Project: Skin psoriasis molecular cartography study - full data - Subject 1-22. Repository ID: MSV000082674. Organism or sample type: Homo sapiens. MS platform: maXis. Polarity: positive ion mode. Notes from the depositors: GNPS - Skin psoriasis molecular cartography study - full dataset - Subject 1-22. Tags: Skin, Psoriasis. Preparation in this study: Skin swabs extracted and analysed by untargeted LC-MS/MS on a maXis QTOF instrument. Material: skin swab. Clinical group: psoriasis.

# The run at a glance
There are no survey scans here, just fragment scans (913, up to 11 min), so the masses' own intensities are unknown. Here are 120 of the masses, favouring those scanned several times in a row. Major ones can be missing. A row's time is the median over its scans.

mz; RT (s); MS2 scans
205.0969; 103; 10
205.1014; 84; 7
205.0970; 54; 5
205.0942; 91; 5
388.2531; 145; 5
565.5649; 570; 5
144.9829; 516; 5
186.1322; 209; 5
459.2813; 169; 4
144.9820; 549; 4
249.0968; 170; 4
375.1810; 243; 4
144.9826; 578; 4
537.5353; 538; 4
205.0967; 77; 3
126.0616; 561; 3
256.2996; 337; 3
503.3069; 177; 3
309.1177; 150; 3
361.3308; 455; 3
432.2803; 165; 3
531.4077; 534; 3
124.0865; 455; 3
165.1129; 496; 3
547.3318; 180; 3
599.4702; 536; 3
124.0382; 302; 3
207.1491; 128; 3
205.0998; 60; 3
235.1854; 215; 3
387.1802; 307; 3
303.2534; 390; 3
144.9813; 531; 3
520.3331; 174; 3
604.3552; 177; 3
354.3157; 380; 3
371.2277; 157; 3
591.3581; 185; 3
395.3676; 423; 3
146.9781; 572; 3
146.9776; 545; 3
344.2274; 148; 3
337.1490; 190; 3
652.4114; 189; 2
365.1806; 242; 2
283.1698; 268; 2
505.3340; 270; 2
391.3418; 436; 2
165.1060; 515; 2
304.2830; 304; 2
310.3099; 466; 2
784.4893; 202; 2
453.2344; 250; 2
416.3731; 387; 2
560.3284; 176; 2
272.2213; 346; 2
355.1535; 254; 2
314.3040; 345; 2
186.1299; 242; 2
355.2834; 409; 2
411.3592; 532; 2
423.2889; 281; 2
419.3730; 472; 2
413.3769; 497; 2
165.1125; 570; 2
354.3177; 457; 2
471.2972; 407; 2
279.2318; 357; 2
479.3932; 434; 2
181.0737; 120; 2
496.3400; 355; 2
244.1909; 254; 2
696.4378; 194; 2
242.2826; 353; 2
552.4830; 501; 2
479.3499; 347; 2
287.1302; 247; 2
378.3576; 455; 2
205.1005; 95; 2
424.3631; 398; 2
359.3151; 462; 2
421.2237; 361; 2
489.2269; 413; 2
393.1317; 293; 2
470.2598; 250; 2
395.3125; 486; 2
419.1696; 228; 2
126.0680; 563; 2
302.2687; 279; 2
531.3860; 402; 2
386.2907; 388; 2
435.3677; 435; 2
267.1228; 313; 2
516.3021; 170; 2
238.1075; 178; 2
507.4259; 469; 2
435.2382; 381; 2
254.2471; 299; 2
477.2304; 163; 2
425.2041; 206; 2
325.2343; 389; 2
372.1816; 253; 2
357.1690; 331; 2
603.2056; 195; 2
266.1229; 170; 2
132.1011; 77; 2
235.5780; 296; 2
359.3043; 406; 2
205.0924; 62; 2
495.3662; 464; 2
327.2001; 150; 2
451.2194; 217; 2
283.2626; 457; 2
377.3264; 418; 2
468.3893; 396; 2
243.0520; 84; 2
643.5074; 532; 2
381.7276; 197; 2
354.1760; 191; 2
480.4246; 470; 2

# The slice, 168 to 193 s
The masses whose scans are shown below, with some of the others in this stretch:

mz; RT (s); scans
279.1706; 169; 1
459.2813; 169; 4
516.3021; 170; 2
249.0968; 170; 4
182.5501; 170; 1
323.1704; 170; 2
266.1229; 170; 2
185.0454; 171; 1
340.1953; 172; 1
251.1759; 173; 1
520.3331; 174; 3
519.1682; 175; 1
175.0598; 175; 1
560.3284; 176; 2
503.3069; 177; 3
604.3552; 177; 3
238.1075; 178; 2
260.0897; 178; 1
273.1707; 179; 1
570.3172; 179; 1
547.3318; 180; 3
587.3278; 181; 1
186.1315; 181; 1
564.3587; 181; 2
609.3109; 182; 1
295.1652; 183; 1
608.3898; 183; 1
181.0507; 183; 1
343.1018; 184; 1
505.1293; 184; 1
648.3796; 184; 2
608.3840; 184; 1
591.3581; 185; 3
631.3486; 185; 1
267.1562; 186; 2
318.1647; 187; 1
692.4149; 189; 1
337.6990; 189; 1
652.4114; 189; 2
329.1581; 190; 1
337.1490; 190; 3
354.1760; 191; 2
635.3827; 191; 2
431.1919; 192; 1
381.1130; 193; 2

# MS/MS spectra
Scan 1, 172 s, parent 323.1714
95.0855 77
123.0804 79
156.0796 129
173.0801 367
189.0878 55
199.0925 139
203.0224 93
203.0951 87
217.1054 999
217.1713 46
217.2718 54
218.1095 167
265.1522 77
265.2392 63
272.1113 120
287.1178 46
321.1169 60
Tentative composition C15H23N4O4+.
Peak assignments: 95.0855 C7H11+ | 123.0804 C8H11O+ | 173.0801 C8H13O4+ | 189.0878 C7H13N2O4+ | 217.1713 C14H21N2+
Chance of each structure for C15H22N4O4 [M+H]+: CCC(=O)OCC(O)CN(C)c1cc(COC)nc2ccnn12 (in silico): 13% | none of these: 87%

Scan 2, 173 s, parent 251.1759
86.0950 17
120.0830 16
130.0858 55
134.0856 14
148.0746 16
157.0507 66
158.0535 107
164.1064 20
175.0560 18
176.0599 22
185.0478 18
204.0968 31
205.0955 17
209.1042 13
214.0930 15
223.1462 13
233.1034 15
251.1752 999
Tentative composition C14H23N2O2+. A better scan would help confirm this.

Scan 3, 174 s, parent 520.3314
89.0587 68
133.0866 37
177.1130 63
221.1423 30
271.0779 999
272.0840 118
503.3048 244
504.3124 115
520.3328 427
Tentative composition C22H50NO12+. A better scan would help confirm this.

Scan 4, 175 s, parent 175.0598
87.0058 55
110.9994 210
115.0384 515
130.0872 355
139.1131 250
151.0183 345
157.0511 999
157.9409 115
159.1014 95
C7H11O5+; most likely C7H10O5 as [M+H]+. No structure assigned.

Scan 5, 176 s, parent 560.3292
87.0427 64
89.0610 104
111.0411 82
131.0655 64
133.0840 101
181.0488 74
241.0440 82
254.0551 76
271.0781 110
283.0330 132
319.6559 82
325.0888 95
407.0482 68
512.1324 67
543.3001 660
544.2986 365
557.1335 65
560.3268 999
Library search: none. No confident formula. Low-mass fragments fit 89.0610 C4H9O2+. Commonly read as 89.0610 (polyethylene glycol unit), though other structures fit.

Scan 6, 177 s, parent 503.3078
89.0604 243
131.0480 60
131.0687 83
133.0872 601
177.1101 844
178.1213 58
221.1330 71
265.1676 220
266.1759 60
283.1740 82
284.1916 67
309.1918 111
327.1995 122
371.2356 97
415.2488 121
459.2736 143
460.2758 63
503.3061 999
Composition C22H47O12+; not identified further.

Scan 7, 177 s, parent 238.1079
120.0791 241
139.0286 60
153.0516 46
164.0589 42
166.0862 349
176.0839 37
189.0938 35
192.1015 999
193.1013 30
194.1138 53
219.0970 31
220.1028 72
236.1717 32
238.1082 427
Tentatively N-lactoyl-phenylalanine, CC(O)C(=O)NC(Cc1ccccc1)C(=O)O (C12H15NO4, [M+H]+).
Peak assignments: 166.0862 C9H12NO2+ (loss of C3H4O2) | 192.1015 C11H14NO2+ (loss of CH2O2) | 238.1082 precursor
Chance of each structure for C12H15NO4 [M+H]+: N-lactoyl-phenylalanine, CC(O)C(=O)NC(Cc1ccccc1)C(=O)O: 60% | 3-hydroxypropionyl phenylalanine, O=C(CCO)NC(Cc1ccccc1)C(=O)O: 7% | none of these: 33%

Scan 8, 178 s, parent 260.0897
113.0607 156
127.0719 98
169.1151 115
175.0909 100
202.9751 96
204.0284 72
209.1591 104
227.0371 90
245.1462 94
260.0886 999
Elutes with scan 7, and the two masses fit one molecule, C12H15NO4, as [M+H]+ there and [M+Na]+ here. So this ion is probably C12H15NNaO4+.

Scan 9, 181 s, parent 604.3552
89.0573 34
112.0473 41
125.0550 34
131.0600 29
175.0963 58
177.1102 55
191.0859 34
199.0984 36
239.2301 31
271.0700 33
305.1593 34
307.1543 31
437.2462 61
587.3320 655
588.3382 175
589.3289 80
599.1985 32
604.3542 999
C26H54NO14+; most likely C26H50O14 as [M+NH4]+. No structure assigned. A better scan would help confirm this.
Peak assignments: 175.0963 C8H15O4+ | 191.0859 C15H11+ | 305.1593 C14H25O7+ | 307.1543 C17H23O5+ | 587.3320 C26H51O14+ (loss of NH3) | 604.3542 precursor
Chance of each structure for C26H50O14 [M+NH4]+: OCCOCCOCCOCCOCCOC1COC2C(OCCOCCOCCOCCOCCO)COC12 (in silico): 8% | O=C(CCCCC(=O)OCCOCCOCCOCCOCCO)OCCOCCOCCOCCOCCO (in silico): 3% | none of these: 89%

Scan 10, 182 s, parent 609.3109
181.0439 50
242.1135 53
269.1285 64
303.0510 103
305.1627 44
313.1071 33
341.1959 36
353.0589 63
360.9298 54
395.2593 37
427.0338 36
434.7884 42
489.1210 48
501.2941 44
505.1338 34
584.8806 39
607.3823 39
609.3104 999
Comes out with scan 9, and together they fit one molecule, C26H50O14, as [M+NH4]+ there and [M+Na]+ here. That would make the ion C26H50NaO14+.

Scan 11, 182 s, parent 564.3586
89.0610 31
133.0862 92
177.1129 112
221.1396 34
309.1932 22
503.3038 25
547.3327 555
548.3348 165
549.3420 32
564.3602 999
[M+NH4]+ of C24H50O13, probably dodecaethylene glycol, OCCOCCOCCOCCOCCOCCOCCOCCOCCOCCOCCOCCO. Likely class: Organooxygen compounds.
Peak assignments: 89.0610 C4H9O2+ (*CCOCCO) | 133.0862 C6H13O3+ (*CCOCCOCCO) | 177.1129 C8H17O4+ (*CCOCCOCCOCCO) | 221.1396 C10H21O5+ (*CCOCCOCCOCCOCCO) | 503.3038 C22H47O12+ (*OCCOCCOCCOCCOCCOCCOCCOCCOCCOCCOCCO) | 547.3327 C24H51O13+ (loss of NH3) | 564.3602 precursor
Chance of each structure for C24H50O13 [M+NH4]+: dodecaethylene glycol, OCCOCCOCCOCCOCCOCCOCCOCCOCCOCCOCCOCCO: 81% | none of these: 19%

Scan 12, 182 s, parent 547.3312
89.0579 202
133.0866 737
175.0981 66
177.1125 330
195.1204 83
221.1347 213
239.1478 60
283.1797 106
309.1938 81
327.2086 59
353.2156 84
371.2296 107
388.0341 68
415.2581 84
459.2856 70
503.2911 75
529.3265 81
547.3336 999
Comes out with scan 11, and the two masses fit one molecule, C24H50O13, as [M+NH4]+ there and [M+H]+ here. Tentatively dodecaethylene glycol, OCCOCCOCCOCCOCCOCCOCCOCCOCCOCCOCCOCCO (C24H50O13, [M+H]+). A better scan would help confirm this.
Peak assignments: 133.0866 C6H13O3+ | 177.1125 C8H17O4+ | 239.1478 C10H23O6+ | 353.2156 C16H33O8+ | 371.2296 C16H35O9+ | 547.3336 precursor
Chance of each structure for C24H50O13 [M+H]+: dodecaethylene glycol, OCCOCCOCCOCCOCCOCCOCCOCCOCCOCCOCCOCCO: 52% | OCCOCCOCCOCCOCCOCCCCOCCOCCOCCOCCOCCOO: 11% | COC(COCCOCCOCCOCCOCCOCCOCCOCCOCCOCCO)OC: 3% | none of these: 34%

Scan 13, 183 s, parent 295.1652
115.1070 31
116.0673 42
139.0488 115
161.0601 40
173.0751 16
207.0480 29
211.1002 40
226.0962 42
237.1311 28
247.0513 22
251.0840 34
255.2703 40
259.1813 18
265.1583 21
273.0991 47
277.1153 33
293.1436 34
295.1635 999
Tentative composition C15H23N2O4+. A better scan would help confirm this.

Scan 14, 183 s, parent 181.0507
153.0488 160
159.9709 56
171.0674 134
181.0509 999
Tentative composition C9H9O4+. A better scan would help confirm this.

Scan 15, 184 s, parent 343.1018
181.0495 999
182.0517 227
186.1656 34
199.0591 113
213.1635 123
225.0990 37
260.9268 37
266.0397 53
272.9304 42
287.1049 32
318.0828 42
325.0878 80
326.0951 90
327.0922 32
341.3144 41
Composition C15H19O9+; not identified further. A better scan would help confirm this.
Peak assignments: 181.0495 C9H9O4+ | 199.0591 C9H11O5+
Chance of each structure for C15H20O10 [M+H-H2O]+: COc1cc(C(=O)OCC2OC(O)C(O)C(O)C2O)cc(OC)c1O: 27% | Benzoic acid + 1O, 2MeO, O-Hex, COc1cc(C(=O)OC2OC(CO)C(O)C(O)C2O)cc(OC)c1O: 6% | none of these: 67%

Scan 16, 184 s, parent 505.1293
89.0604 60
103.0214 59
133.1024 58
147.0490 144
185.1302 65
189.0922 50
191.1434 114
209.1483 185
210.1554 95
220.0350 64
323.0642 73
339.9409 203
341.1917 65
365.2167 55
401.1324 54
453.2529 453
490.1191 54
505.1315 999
Tentative composition C22H26NaO12+. A better scan would help confirm this.

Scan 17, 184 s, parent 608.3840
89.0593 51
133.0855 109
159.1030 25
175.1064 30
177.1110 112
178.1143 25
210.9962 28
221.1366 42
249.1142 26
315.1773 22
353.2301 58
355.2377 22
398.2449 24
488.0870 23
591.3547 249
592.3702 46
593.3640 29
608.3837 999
[M+NH4]+ of C26H54O14, probably HO-PEG13-OH, OCCOCCOCCOCCOCCOCCOCCOCCOCCOCCOCCOCCOCCO.
Peak assignments: 89.0593 C4H9O2+ (*CCOCCO) | 133.0855 C6H13O3+ (*CCOCCOCCO) | 177.1110 C8H17O4+ (*CCOCCOCCOCCO) | 249.1142 C14H17O4+ | 591.3547 C26H55O14+ (loss of NH3) | 608.3837 precursor
Chance of each structure for C26H54O14 [M+NH4]+: HO-PEG13-OH, OCCOCCOCCOCCOCCOCCOCCOCCOCCOCCOCCOCCOCCO: 83% | none of these: 17%

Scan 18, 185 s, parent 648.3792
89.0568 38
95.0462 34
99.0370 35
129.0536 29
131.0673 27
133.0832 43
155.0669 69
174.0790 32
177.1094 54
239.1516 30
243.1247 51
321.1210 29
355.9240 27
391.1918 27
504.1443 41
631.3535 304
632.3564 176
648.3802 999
Tentative composition C28H58NO15+. A better scan would help confirm this.

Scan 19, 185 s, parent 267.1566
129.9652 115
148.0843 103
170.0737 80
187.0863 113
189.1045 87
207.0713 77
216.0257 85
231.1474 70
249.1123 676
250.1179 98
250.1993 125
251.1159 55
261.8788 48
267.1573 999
Tentative composition C15H23O4+. A better scan would help confirm this.

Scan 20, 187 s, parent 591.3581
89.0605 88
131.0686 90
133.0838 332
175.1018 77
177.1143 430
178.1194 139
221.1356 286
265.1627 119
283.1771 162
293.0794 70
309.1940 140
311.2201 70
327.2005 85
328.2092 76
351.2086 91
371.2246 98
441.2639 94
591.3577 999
Comes out with scan 17, and together they fit one molecule, C26H54O14, as [M+NH4]+ there and [M+H]+ here. That would make the ion C26H55O14+.

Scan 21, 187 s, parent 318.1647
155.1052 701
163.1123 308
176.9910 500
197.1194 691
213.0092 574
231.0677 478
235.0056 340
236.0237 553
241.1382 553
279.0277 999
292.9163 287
Tentative composition C16H25NNaO4+. This ion alone may not settle the call.

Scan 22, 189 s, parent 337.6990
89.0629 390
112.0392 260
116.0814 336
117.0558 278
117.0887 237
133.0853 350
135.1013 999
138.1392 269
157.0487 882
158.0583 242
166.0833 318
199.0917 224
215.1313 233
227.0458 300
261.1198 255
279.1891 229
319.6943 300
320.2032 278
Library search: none. No confident formula. Low-mass fragments fit 135.1013 C6H15O3+, 116.0814 C4H10N3O+, 112.0392 C5H6NO2+.

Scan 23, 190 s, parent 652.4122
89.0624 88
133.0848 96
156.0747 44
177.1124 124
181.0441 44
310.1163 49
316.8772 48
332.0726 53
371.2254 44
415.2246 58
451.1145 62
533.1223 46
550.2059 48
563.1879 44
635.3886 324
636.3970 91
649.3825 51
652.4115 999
[M+NH4]+ of C28H58O15, probably HO-PEG14-OH, OCCOCCOCCOCCOCCOCCOCCOCCOCCOCCOCCOCCOCCOCCO.

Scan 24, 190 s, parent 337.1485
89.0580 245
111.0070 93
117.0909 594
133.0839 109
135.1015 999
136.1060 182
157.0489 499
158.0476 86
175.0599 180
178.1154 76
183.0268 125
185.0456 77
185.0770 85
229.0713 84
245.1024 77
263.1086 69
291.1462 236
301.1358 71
Tentatively CCOCCOCCOC(=O)CC(O)(CC(=O)OCC)C(=O)O (C14H24O9, [M+H]+). Likely class: Carboxylic acids and derivatives.
Peak assignments: 111.0070 C5H3O3+ | 117.0909 C6H13O2+ | 135.1015 C6H15O3+ | 157.0489 C7H9O4+ | 175.0599 C7H11O5+ | 185.0456 C8H9O5+ | 245.1024 C11H17O6+ (loss of C3H8O3) | 291.1462 C13H23O7+ (loss of CH2O2)
Chance of each structure for C14H24O9 [M+H]+: CCOCCOCCOC(=O)CC(O)(CC(=O)OCC)C(=O)O: 70% | none of these: 30%

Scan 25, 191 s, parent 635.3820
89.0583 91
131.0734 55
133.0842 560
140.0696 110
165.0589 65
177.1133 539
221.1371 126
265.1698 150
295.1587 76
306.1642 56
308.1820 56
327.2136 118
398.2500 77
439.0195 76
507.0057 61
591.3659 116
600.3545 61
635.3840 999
Appears at about the same time as scan 23, and the two masses fit one molecule, C28H58O15, as [M+NH4]+ there and [M+H]+ here. So this ion is probably C28H59O15+.

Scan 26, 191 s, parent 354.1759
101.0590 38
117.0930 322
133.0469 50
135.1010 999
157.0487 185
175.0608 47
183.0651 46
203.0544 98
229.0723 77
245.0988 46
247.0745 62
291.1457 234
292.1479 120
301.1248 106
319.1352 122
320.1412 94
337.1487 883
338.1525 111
Elutes with scan 24, and together they fit one molecule, C14H24O9, as [M+H]+ there and [M+NH4]+ here. That would make the ion C14H28NO9+.
Peak assignments: 135.1010 C6H15O3+ | 157.0487 C7H9O4+ | 175.0608 C7H11O5+ | 183.0651 C9H11O4+ | 291.1457 C13H23O7+ (loss of CH5NO2) | 337.1487 C14H25O9+ (loss of NH3)

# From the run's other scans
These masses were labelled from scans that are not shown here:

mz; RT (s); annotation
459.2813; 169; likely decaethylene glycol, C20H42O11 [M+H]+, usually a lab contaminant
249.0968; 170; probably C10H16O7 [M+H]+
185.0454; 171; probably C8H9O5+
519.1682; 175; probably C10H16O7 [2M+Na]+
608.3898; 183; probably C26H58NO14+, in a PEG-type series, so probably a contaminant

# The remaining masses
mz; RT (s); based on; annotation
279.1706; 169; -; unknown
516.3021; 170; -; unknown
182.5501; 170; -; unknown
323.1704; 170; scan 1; tentatively C15H23N4O4+
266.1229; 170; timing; probably [M+NH4]+ of the molecule that gives 249.0968 (C10H16O7)
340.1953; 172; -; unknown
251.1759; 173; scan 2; tentatively C14H23N2O2+
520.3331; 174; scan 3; tentatively C22H50NO12+, in a PEG-type series, so probably a contaminant
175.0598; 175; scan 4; probably C7H10O5 [M+H]+
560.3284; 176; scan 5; unknown
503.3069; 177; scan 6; probably C22H47O12+, in a PEG-type series, so probably a contaminant
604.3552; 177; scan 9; probably C26H50O14 [M+NH4]+
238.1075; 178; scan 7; tentatively N-lactoyl-phenylalanine, C12H15NO4 [M+H]+
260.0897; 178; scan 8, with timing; probably [M+Na]+ of the molecule that gives 238.1075 (tentatively N-lactoyl-phenylalanine)
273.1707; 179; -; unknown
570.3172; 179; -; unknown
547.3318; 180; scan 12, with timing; probably [M+H]+ of the molecule that gives 564.3587 (likely dodecaethylene glycol), usually a lab contaminant
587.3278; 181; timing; probably [M+H]+ of the molecule that gives 604.3552 (C26H50O14)
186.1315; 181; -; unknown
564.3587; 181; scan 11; likely dodecaethylene glycol, C24H50O13 [M+NH4]+, usually a lab contaminant
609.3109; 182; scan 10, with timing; probably [M+Na]+ of the molecule that gives 604.3552 (C26H50O14)
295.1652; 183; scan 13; tentatively C15H23N2O4+
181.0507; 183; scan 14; tentatively C9H9O4+
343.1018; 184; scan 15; probably C15H19O9+
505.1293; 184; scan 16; tentatively C22H26NaO12+
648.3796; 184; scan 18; tentatively C28H58NO15+
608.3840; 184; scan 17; likely HO-PEG13-OH, C26H54O14 [M+NH4]+, usually a lab contaminant
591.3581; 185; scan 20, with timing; probably [M+H]+ of the molecule that gives 608.3840 (likely HO-PEG13-OH), usually a lab contaminant
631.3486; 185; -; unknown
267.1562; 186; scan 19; tentatively C15H23O4+
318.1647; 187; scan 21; tentatively C16H25NNaO4+
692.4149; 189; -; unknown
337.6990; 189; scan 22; unknown
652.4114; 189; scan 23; likely HO-PEG14-OH, C28H58O15 [M+NH4]+, usually a lab contaminant
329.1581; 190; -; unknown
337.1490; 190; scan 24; tentatively CCOCCOCCOC(=O)CC(O)(CC(=O)OCC)C(=O)O, C14H24O9 [M+H]+
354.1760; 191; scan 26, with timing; probably [M+NH4]+ of the molecule that gives 337.1490 (tentatively CCOCCOCCOC(=O)CC(O)(CC(=O)OCC)C(=O)O)
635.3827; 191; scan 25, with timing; probably [M+H]+ of the molecule that gives 652.4114 (likely HO-PEG14-OH), usually a lab contaminant
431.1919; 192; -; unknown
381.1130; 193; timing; probably [M+2Na-H]+ of the molecule that gives 337.1490 (tentatively CCOCCOCCOC(=O)CC(O)(CC(=O)OCC)C(=O)O)

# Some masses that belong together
- At 170 s, 2 masses probably come from one molecule, C10H16O7: 249.0968 [M+H]+ and 266.1229 [M+NH4]+.
- At 177 s, 3 masses probably come from one molecule, C26H50O14: 604.3552 [M+NH4]+, 587.3278 [M+H]+ and 609.3109 [M+Na]+.
- At 178 s, 2 masses probably come from one molecule, tentatively N-lactoyl-phenylalanine (C12H15NO4): 238.1075 [M+H]+ and 260.0897 [M+Na]+.
- At 181 s, 2 masses probably come from one molecule, likely dodecaethylene glycol (C24H50O13), usually a lab contaminant: 564.3587 [M+NH4]+ and 547.3318 [M+H]+.
- At 184 s, 2 masses probably come from one molecule, likely HO-PEG13-OH (C26H54O14), usually a lab contaminant: 608.3840 [M+NH4]+ and 591.3581 [M+H]+.
- At 189 s, 2 masses probably come from one molecule, likely HO-PEG14-OH (C28H58O15), usually a lab contaminant: 652.4114 [M+NH4]+ and 635.3827 [M+H]+.
- At 190 s, 3 masses probably come from one molecule, tentatively CCOCCOCCOC(=O)CC(O)(CC(=O)OCC)C(=O)O (C14H24O9): 337.1490 [M+H]+, 354.1760 [M+NH4]+ and 381.1130 [M+2Na-H]+.